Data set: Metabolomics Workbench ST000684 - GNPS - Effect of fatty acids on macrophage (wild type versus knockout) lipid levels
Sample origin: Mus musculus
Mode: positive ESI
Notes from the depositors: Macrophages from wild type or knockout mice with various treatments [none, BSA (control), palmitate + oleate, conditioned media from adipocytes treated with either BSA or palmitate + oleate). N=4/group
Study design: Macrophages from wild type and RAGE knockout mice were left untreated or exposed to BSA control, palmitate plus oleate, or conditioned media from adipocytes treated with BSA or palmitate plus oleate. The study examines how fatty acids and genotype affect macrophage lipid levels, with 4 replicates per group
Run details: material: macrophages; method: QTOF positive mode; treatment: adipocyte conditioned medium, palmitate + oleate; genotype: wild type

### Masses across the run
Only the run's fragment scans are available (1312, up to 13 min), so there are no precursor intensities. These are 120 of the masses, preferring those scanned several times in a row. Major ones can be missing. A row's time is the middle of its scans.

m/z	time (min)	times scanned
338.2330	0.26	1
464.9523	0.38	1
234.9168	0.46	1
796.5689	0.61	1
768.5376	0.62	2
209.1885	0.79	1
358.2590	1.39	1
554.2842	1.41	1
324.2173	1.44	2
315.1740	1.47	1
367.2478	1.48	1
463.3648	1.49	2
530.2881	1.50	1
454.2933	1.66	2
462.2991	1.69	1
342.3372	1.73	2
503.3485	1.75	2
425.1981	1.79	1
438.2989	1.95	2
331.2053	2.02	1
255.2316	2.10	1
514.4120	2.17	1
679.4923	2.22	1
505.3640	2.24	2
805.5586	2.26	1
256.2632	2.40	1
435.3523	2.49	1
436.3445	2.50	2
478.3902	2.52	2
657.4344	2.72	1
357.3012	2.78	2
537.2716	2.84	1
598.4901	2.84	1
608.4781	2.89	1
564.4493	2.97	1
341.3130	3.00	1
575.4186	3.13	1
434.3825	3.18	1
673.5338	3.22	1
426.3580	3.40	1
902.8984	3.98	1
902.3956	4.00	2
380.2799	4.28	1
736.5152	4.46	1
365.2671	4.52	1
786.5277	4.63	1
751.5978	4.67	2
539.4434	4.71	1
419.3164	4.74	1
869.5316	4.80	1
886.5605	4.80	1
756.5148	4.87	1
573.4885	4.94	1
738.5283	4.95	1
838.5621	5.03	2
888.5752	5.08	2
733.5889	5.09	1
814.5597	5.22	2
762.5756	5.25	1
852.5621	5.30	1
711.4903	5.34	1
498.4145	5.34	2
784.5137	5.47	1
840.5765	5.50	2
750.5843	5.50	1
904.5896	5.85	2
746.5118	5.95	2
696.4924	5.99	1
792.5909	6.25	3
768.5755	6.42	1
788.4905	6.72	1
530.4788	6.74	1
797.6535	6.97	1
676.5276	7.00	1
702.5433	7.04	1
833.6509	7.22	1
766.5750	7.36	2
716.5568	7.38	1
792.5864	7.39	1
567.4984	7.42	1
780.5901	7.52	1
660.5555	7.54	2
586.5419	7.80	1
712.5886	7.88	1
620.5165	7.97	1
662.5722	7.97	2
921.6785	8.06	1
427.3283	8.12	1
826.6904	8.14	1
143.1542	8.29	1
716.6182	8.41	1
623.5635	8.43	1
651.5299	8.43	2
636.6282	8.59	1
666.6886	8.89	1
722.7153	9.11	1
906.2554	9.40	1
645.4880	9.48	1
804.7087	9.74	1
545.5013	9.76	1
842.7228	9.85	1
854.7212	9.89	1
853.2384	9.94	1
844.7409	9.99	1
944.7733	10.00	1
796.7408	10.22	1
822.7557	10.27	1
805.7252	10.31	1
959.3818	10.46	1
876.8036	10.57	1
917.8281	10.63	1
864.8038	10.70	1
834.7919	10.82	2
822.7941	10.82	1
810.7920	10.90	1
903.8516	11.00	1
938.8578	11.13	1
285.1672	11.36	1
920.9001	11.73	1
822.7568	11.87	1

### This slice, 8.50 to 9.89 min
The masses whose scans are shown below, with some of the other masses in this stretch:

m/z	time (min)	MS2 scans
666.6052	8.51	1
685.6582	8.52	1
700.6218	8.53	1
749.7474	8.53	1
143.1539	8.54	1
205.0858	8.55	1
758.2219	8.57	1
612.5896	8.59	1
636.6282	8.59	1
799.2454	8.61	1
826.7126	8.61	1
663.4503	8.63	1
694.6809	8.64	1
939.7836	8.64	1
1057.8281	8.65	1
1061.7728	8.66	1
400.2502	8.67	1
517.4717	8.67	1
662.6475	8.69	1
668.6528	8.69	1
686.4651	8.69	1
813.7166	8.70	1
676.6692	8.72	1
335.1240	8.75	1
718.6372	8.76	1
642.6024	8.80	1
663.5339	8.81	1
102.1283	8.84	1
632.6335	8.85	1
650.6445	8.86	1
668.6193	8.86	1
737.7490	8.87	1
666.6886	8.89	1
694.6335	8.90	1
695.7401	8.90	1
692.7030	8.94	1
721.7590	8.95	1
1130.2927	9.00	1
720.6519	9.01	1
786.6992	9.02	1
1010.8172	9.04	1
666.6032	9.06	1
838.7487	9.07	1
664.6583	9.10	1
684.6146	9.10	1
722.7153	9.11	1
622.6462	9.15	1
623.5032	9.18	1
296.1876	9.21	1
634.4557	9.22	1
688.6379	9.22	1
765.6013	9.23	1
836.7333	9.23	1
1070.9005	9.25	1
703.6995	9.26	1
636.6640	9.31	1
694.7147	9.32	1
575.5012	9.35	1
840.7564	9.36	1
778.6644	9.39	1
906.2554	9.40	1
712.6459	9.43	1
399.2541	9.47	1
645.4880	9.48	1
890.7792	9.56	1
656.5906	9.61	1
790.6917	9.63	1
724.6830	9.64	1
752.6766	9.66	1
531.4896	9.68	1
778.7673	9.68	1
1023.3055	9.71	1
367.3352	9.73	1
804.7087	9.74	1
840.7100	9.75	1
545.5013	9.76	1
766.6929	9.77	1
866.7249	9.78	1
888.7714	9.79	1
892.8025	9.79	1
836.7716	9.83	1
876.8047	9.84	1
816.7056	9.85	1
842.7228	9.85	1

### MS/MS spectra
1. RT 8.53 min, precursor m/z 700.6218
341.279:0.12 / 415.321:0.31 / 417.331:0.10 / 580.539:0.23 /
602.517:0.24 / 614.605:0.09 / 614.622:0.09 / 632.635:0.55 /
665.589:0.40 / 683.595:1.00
Tentative formulas, best first: C45H82NO4+ 0.73; C43H83NNaO4+ 0.11. If right, neutral C45H78O4, [M+NH4]+. Assuming C45H82NO4+: assigned ions: 683.595 C45H79O4+, 665.589 C45H77O3+, 614.622 C42H80NO+, 602.517 C38H68NO4+, 415.321 C27H43O3+. Neutral losses: NH3 to 683.595.

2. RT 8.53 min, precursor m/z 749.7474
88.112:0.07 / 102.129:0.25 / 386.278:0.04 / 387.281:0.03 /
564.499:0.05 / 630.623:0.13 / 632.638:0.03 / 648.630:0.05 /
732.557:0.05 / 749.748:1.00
Fragments with one fitting formula: 102.129 C6H16N+, 88.112 C5H14N+.

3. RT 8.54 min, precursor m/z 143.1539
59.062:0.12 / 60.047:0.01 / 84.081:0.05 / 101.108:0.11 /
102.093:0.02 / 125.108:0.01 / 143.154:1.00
Best ion formula, uncertain: C8H19N2+. This spectrum alone may not be enough to confirm it.

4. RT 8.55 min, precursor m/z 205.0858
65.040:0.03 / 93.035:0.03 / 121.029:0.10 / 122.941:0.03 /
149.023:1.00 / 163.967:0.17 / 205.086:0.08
Likely Monobutyl phthalate, CCCCOC(=O)c1ccccc1C(=O)O or a close isomer (C12H14O4, [M+H-H2O]+). Likely class: Benzene and substituted derivatives.
Possible structures for C12H14O4 [M+H-H2O]+ (probability): Monobutyl phthalate, CCCCOC(=O)c1ccccc1C(=O)O 0.39 | not listed 0.61
Peak formulas, by exact mass: 121.029: C7H5O2+ (C5H8O lost) | 149.023: C8H5O3+ (C4H8 lost) | 205.086: C12H13O3+ precursor

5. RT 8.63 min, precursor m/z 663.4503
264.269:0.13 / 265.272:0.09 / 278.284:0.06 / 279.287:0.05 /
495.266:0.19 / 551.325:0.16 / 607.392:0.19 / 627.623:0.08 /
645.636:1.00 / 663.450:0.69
Best ion formula, uncertain: C42H64O4P+. This scan alone may not settle the call.

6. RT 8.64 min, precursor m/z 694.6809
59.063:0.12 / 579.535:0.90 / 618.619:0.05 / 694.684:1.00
Reads as inorganic or metal-containing ion.

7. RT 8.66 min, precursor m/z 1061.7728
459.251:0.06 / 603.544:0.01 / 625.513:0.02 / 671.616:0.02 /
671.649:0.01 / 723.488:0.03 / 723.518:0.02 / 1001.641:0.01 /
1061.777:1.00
[M+Na]+ of C60H111O11P; a weak lead is CCCCCCCCC=CCCCCCCCC(=O)OCC(O)COP(=O)(O)OCC(COC(=O)CCCCCCCC=CCCCCCCCC)OC(=O)CCCCCCCC=CCCCCCCCC or something close to it.
Peak formulas, by exact mass: 671.616: C41H83O6+ | 1061.777: C60H111NaO11P+ precursor

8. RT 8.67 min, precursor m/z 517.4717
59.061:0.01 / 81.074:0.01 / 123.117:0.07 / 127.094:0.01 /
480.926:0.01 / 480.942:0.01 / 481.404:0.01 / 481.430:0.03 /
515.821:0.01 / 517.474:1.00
Tentative formulas, best first: C33H61N2O2+ 0.16. Fragments with one fitting formula: 123.117 C9H15+, 59.061 C2H7N2+.

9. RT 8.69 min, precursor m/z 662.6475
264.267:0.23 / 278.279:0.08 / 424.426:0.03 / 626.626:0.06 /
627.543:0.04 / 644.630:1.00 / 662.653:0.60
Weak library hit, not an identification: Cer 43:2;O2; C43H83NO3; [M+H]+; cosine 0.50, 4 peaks. Tentative formulas, best first: C43H84NO3+ 0.72. If right, neutral C43H83NO3, [M+H]+. Assuming C43H84NO3+: fragments: 644.630 C43H82NO2+, 626.626 C43H80NO+, 264.267 C18H34N+.

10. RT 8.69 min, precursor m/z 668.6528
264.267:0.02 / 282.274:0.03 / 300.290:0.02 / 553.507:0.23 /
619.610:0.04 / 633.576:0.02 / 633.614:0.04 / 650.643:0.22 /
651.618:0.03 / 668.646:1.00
Tentative formulas, best first: C42H86NO4+ 0.89. If right, neutral C42H85NO4, [M+H]+. Assuming C42H86NO4+: assigned ions: 650.643 C42H84NO3+, 633.614 C42H81O3+, 300.290 C18H38NO2+, 264.267 C18H34N+. Neutral losses: H2O to 650.643, H2O + NH3 to 633.614.

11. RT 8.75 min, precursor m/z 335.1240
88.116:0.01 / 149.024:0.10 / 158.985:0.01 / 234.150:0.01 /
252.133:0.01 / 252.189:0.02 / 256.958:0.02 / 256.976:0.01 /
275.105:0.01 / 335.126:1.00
Likely Benzyl butyl phthalate, CCCCOC(=O)c1ccccc1C(=O)OCc1ccccc1 or a close isomer (C19H20O4, [M+Na]+). This ion alone may not settle the call.
Peak formulas, by exact mass: 149.024: C8H5O3+ (C11H15NaO lost) | 275.105: C17H16NaO2+ (C2H4O2 lost) | 335.126: C19H20NaO4+ precursor

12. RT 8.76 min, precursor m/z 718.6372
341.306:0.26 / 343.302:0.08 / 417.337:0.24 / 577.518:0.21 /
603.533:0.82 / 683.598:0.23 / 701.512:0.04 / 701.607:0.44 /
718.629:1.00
Fragments are those of a diacylglycerol. Mass fits DG 18:0_24:4, C45H80O5, as [M+NH4]+.
Peak formulas, by exact mass: 341.306: C21H41O3+ | 343.302: C24H39O+ | 417.337: C27H45O3+ | 577.518: C37H69O4+ (C8H15NO lost) | 603.533: C39H71O4+ (C6H13NO lost) | 683.598: C45H79O4+ (H2O + NH3 lost) | 701.607: C45H81O5+ (NH3 lost) | 718.629: C45H84NO5+ precursor

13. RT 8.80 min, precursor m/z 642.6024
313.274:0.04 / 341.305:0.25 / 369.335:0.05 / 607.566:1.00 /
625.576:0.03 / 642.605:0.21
Lipid: DG 18:0_18:0 (C39H76O5, [M+NH4]+).
Peak formulas, by exact mass: 313.274: C19H37O3+ | 341.305: C21H41O3+ | 369.335: C23H45O3+ | 607.566: C39H75O4+ (H2O + NH3 lost) | 642.605: C39H80NO5+ precursor

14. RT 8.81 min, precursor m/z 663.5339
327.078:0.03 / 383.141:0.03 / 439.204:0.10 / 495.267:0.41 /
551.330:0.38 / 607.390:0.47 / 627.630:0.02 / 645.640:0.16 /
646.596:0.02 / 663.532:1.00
Comes out with scan 13, and the two masses fit one molecule, C39H76O5, as [M+NH4]+ there and [M+K]+ here. The ion is then C39H76KO5+.

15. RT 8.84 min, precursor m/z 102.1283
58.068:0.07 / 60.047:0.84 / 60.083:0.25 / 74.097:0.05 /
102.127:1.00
Best ion formula, uncertain: C6H16N+.

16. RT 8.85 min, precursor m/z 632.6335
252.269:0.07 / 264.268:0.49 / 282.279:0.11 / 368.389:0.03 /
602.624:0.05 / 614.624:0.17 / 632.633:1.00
Ion formula C42H82NO2+; adduct and structure open. Likely class: Sphingolipids.
Peak formulas, by exact mass: 252.269: C17H34N+ | 264.268: C18H34N+ | 282.279: C18H36NO+ | 368.389: C24H50NO+ | 602.624: C41H80NO+ (CH2O lost) | 614.624: C42H80NO+ (H2O lost) | 632.633: C42H82NO2+ precursor

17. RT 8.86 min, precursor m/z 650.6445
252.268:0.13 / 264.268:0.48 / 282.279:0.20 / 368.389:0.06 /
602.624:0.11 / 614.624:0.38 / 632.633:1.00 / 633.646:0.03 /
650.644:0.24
Lipid: Cer 18:1;O2/24:0 (C42H83NO3, [M+H]+). Double-bond positions are not determined.
Peak formulas, by exact mass: 252.268: C17H34N+ | 264.268: C18H34N+ | 282.279: C18H36NO+ | 368.389: C24H50NO+ | 602.624: C41H80NO+ (CH4O2 lost) | 614.624: C42H80NO+ (2 H2O lost) | 632.633: C42H82NO2+ (H2O lost) | 650.644: C42H84NO3+ precursor

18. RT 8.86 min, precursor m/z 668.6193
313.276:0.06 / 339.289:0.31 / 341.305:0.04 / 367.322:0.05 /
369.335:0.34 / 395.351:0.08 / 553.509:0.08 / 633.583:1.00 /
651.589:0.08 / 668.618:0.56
DG 18:1_20:0, C41H78O5, [M+NH4]+; diacylglycerol by its class-specific fragments.
Peak formulas, by exact mass: 339.289: C21H39O3+ | 367.322: C23H43O3+ | 369.335: C23H45O3+ | 395.351: C25H47O3+ | 633.583: C41H77O4+ (H2O + NH3 lost) | 651.589: C41H79O5+ (NH3 lost) | 668.618: C41H82NO5+ precursor

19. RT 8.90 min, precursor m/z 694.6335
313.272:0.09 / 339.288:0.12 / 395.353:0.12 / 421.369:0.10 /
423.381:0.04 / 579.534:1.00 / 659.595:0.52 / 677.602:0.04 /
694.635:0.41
Likely formula C43H80O5 ([M+NH4]+, ion C43H84NO5+). Likely class: Glycerolipids.
Peak formulas, by exact mass: 313.272: C19H37O3+ | 339.288: C21H39O3+ | 395.353: C25H47O3+ | 421.369: C27H49O3+ | 423.381: C27H51O3+ | 579.534: C37H71O4+ (C6H13NO lost) | 659.595: C43H79O4+ (H2O + NH3 lost) | 694.635: C43H84NO5+ precursor

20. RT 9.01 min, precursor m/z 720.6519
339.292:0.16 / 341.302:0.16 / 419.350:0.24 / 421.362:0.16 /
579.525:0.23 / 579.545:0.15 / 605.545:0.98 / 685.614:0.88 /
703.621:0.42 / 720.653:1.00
Ion formula C45H86NO5+; adduct and structure open. Likely class: Glycerolipids.
Peak formulas, by exact mass: 419.350: C27H47O3+ | 685.614: C45H81O4+ (H2O + NH3 lost) | 703.621: C45H83O5+ (NH3 lost) | 720.653: C45H86NO5+ precursor

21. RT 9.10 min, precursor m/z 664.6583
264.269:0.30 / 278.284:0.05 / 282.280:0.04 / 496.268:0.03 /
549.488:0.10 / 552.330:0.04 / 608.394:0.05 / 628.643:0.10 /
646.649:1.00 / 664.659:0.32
Fragments are those of a ceramide. Mass fits Cer 18:1;O2/25:0, C43H85NO3, as [M+H]+.
Peak formulas, by exact mass: 264.269: C18H34N+ | 278.284: C19H36N+ | 282.280: C18H36NO+ | 628.643: C43H82NO+ (2 H2O lost) | 646.649: C43H84NO2+ (H2O lost) | 664.659: C43H86NO3+ precursor

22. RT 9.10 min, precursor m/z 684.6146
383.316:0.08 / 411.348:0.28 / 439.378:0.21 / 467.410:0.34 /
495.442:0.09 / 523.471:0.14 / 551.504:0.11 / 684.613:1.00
triacylglycerol; TG 38:0; C41H78O6; [M+NH4]+.
Peak formulas, by exact mass: 383.316: C23H43O4+ | 411.348: C25H47O4+ | 439.378: C27H51O4+ | 467.410: C29H55O4+ | 495.442: C31H59O4+ (C10H23NO2 lost) | 523.471: C33H63O4+ (C8H19NO2 lost) | 551.504: C35H67O4+ (C6H15NO2 lost) | 684.613: C41H82NO6+ precursor

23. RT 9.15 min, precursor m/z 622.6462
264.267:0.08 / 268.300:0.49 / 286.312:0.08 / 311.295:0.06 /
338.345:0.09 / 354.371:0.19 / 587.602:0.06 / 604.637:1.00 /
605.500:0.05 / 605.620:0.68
Likely formula C41H83NO2 ([M+H]+, ion C41H84NO2+). Likely class: Fatty Acyls.
Possible structures for C41H83NO2 [M+H]+ (probability): CCCCCCCCCCCCCCCCCCCCCCC(=O)NC(C)C(O)CCCCCCCCCCCCCCC (in silico) 0.19 | not listed 0.81
Peak formulas, by exact mass: 264.267: C18H34N+ | 268.300: C18H38N+ | 311.295: C20H39O2+ | 354.371: C23H48NO+ | 604.637: C41H82NO+ (H2O lost) | 605.620: C41H81O2+ (NH3 lost)

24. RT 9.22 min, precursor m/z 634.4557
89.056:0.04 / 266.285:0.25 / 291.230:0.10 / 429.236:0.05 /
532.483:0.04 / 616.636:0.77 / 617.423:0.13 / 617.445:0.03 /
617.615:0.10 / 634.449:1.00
Best ion formula, uncertain: C33H64NO10+.

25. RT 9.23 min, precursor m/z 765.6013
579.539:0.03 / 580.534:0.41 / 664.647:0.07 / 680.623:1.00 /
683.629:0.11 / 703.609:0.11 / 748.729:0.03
Best ion formula, uncertain: C47H82NaO6+. This ion alone may not settle the call.

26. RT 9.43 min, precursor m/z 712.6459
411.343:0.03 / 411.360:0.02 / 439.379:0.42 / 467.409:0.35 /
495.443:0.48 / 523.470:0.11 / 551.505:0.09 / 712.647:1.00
Level 3: TG 40:0 | C43H82O6 | [M+NH4]+.
Peak formulas, by exact mass: 439.379: C27H51O4+ | 467.409: C29H55O4+ | 495.443: C31H59O4+ | 523.470: C33H63O4+ (C10H23NO2 lost) | 551.505: C35H67O4+ (C8H19NO2 lost) | 712.647: C43H86NO6+ precursor

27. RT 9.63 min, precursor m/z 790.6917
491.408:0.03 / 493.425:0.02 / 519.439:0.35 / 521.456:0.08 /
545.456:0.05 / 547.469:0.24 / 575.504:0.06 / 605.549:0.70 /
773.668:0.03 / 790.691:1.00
triacylglycerol; TG 46:3; C49H88O6; [M+NH4]+.
Peak formulas, by exact mass: 491.408: C31H55O4+ | 519.439: C33H59O4+ | 521.456: C33H61O4+ | 545.456: C35H61O4+ | 547.469: C35H63O4+ | 575.504: C37H67O4+ | 605.549: C39H73O4+ (C10H19NO2 lost) | 773.668: C49H89O6+ (NH3 lost) | 790.691: C49H92NO6+ precursor

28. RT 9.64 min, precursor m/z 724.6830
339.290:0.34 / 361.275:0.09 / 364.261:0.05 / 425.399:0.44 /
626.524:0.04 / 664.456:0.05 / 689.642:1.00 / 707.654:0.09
Lipid: DG 18:1_24:0 (C45H86O5, [M+NH4]+).
Peak formulas, by exact mass: 339.290: C21H39O3+ | 361.275: C23H37O3+ | 425.399: C27H53O3+ | 689.642: C45H85O4+ (H2O + NH3 lost) | 707.654: C45H87O5+ (NH3 lost)

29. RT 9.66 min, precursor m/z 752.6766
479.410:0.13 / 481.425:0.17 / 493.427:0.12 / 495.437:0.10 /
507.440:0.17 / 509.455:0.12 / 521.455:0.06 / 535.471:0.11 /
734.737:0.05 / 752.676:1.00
Level 3: TG 43:1 | C46H86O6 | [M+NH4]+.
Peak formulas, by exact mass: 479.410: C30H55O4+ | 481.425: C30H57O4+ | 493.427: C31H57O4+ | 495.437: C31H59O4+ | 507.440: C32H59O4+ | 509.455: C32H61O4+ | 521.455: C33H61O4+ | 535.471: C34H63O4+ | 752.676: C46H90NO6+ precursor

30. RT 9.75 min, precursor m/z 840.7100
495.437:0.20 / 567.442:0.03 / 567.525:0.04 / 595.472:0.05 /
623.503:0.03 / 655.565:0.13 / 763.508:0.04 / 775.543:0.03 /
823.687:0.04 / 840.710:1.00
triacylglycerol; TG 50:6; C53H90O6; [M+NH4]+.
Peak formulas, by exact mass: 495.437: C31H59O4+ | 567.442: C37H59O4+ | 595.472: C39H63O4+ | 623.503: C41H67O4+ | 655.565: C43H75O4+ (C10H19NO2 lost) | 840.710: C53H94NO6+ precursor

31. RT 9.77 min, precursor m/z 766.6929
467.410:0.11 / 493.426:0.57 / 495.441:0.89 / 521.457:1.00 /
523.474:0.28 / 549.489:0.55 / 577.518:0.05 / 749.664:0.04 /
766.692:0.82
triacylglycerol; TG 44:1; C47H88O6; [M+NH4]+.
Peak formulas, by exact mass: 467.410: C29H55O4+ | 493.426: C31H57O4+ | 495.441: C31H59O4+ | 521.457: C33H61O4+ | 523.474: C33H63O4+ | 549.489: C35H65O4+ | 577.518: C37H69O4+ (C10H23NO2 lost) | 766.692: C47H92NO6+ precursor

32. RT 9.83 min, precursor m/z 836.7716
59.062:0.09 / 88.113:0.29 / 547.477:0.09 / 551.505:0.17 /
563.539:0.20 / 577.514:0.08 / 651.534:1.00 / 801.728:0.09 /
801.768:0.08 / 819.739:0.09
Best ion formula, uncertain: C52H102NO6+.

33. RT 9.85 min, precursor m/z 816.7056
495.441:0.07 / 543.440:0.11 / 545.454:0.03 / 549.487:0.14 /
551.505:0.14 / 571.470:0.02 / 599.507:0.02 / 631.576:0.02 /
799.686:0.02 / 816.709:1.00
Level 3: TG 48:4 | C51H90O6 | [M+NH4]+.
Peak formulas, by exact mass: 495.441: C31H59O4+ | 543.440: C35H59O4+ | 545.454: C35H61O4+ | 549.487: C35H65O4+ | 551.505: C35H67O4+ | 571.470: C37H63O4+ | 599.507: C39H67O4+ | 799.686: C51H91O6+ (NH3 lost) | 816.709: C51H94NO6+ precursor

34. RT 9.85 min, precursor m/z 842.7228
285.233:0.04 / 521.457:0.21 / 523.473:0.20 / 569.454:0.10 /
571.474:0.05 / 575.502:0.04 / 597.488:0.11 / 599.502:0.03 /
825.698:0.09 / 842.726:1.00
[M+NH4]+ of TG 50:5, C53H92O6 (rule-based lipid annotation).
Peak formulas, by exact mass: 521.457: C33H61O4+ | 523.473: C33H63O4+ | 569.454: C37H61O4+ | 571.474: C37H63O4+ | 575.502: C37H67O4+ | 597.488: C39H65O4+ | 599.502: C39H67O4+ | 825.698: C53H93O6+ (NH3 lost) | 842.726: C53H96NO6+ precursor

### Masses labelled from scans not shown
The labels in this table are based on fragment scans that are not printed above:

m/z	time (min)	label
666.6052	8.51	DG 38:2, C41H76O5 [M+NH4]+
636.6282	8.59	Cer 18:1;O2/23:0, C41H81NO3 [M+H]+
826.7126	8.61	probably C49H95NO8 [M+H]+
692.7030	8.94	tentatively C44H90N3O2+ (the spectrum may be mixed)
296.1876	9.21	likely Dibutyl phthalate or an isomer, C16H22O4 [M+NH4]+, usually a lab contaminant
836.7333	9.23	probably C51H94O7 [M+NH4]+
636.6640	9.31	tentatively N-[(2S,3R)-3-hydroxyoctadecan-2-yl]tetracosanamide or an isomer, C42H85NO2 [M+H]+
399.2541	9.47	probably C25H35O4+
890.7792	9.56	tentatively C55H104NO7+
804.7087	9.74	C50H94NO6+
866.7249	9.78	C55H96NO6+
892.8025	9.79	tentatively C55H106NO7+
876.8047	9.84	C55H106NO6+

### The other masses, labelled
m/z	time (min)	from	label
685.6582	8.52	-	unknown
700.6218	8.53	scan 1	unknown
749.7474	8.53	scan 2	unknown
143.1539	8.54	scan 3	tentatively C8H19N2+
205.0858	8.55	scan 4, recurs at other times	likely Monobutyl phthalate or an isomer, C12H14O4 [M+H-H2O]+, usually a lab contaminant (perhaps background, or a peak's tail)
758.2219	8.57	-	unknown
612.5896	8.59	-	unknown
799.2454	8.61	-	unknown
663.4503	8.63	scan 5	tentatively C42H64O4P+
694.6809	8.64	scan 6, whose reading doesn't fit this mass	unknown
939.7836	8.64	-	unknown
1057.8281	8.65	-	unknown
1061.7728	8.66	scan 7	tentatively CCCCCCCCC=CCCCCCCCC(=O)OCC(O)COP(=O)(O)OCC(COC(=O)CCCCCCCC=CCCCCCCCC)OC(=O)CCCCCCCC=CCCCCCCCC or an isomer, C60H111O11P [M+Na]+
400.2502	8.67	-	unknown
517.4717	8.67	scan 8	unknown
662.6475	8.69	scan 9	unknown
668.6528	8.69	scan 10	unknown
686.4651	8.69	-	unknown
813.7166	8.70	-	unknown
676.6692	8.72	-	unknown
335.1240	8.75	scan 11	likely Benzyl butyl phthalate or an isomer, C19H20O4 [M+Na]+, usually a lab contaminant
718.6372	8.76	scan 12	DG 18:0_24:4, C45H80O5 [M+NH4]+
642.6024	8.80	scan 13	DG 18:0_18:0, C39H76O5 [M+NH4]+
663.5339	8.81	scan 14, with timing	probably [M+K]+ of the molecule that gives 642.6024 (DG 18:0_18:0)
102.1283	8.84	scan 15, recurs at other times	tentatively C6H16N+ (perhaps background, or a peak's tail)
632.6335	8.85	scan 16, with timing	probably [M+H-H2O]+ of the molecule that gives 650.6445 (Cer 18:1;O2/24:0)
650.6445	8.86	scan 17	Cer 18:1;O2/24:0, C42H83NO3 [M+H]+
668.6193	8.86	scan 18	DG 18:1_20:0, C41H78O5 [M+NH4]+
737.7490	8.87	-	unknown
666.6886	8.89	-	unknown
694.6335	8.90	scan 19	probably C43H80O5 [M+NH4]+
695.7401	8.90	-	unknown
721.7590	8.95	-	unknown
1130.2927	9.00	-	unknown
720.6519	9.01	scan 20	C45H86NO5+
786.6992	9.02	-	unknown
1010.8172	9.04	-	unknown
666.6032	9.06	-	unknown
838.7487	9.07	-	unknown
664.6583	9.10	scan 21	Cer 18:1;O2/25:0, C43H85NO3 [M+H]+
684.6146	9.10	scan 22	TG 38:0, C41H78O6 [M+NH4]+
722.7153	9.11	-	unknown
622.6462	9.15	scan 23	probably C41H83NO2 [M+H]+
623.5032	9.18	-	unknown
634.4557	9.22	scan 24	tentatively C33H64NO10+
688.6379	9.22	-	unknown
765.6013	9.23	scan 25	tentatively C47H82NaO6+
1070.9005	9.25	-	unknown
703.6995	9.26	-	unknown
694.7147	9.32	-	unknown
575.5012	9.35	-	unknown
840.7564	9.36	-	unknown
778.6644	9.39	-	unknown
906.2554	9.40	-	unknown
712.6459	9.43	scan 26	TG 40:0, C43H82O6 [M+NH4]+
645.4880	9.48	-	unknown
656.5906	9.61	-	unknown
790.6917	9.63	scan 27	TG 46:3, C49H88O6 [M+NH4]+
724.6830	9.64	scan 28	DG 18:1_24:0, C45H86O5 [M+NH4]+
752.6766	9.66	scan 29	TG 43:1, C46H86O6 [M+NH4]+
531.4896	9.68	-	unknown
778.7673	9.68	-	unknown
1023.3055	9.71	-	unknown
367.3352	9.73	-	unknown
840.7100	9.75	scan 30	TG 50:6, C53H90O6 [M+NH4]+
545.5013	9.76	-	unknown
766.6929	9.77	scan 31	TG 44:1, C47H88O6 [M+NH4]+
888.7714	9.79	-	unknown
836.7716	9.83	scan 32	tentatively C52H102NO6+
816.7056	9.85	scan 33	TG 48:4, C51H90O6 [M+NH4]+
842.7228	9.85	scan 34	TG 50:5, C53H92O6 [M+NH4]+

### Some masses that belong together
- At 8.80 min, 2 masses probably come from one molecule, DG 18:0_18:0 (C39H76O5): 642.6024 [M+NH4]+ and 663.5339 [M+K]+.
- At 8.86 min, 2 masses probably come from one molecule, Cer 18:1;O2/24:0 (C42H83NO3): 650.6445 [M+H]+ and 632.6335 [M+H-H2O]+.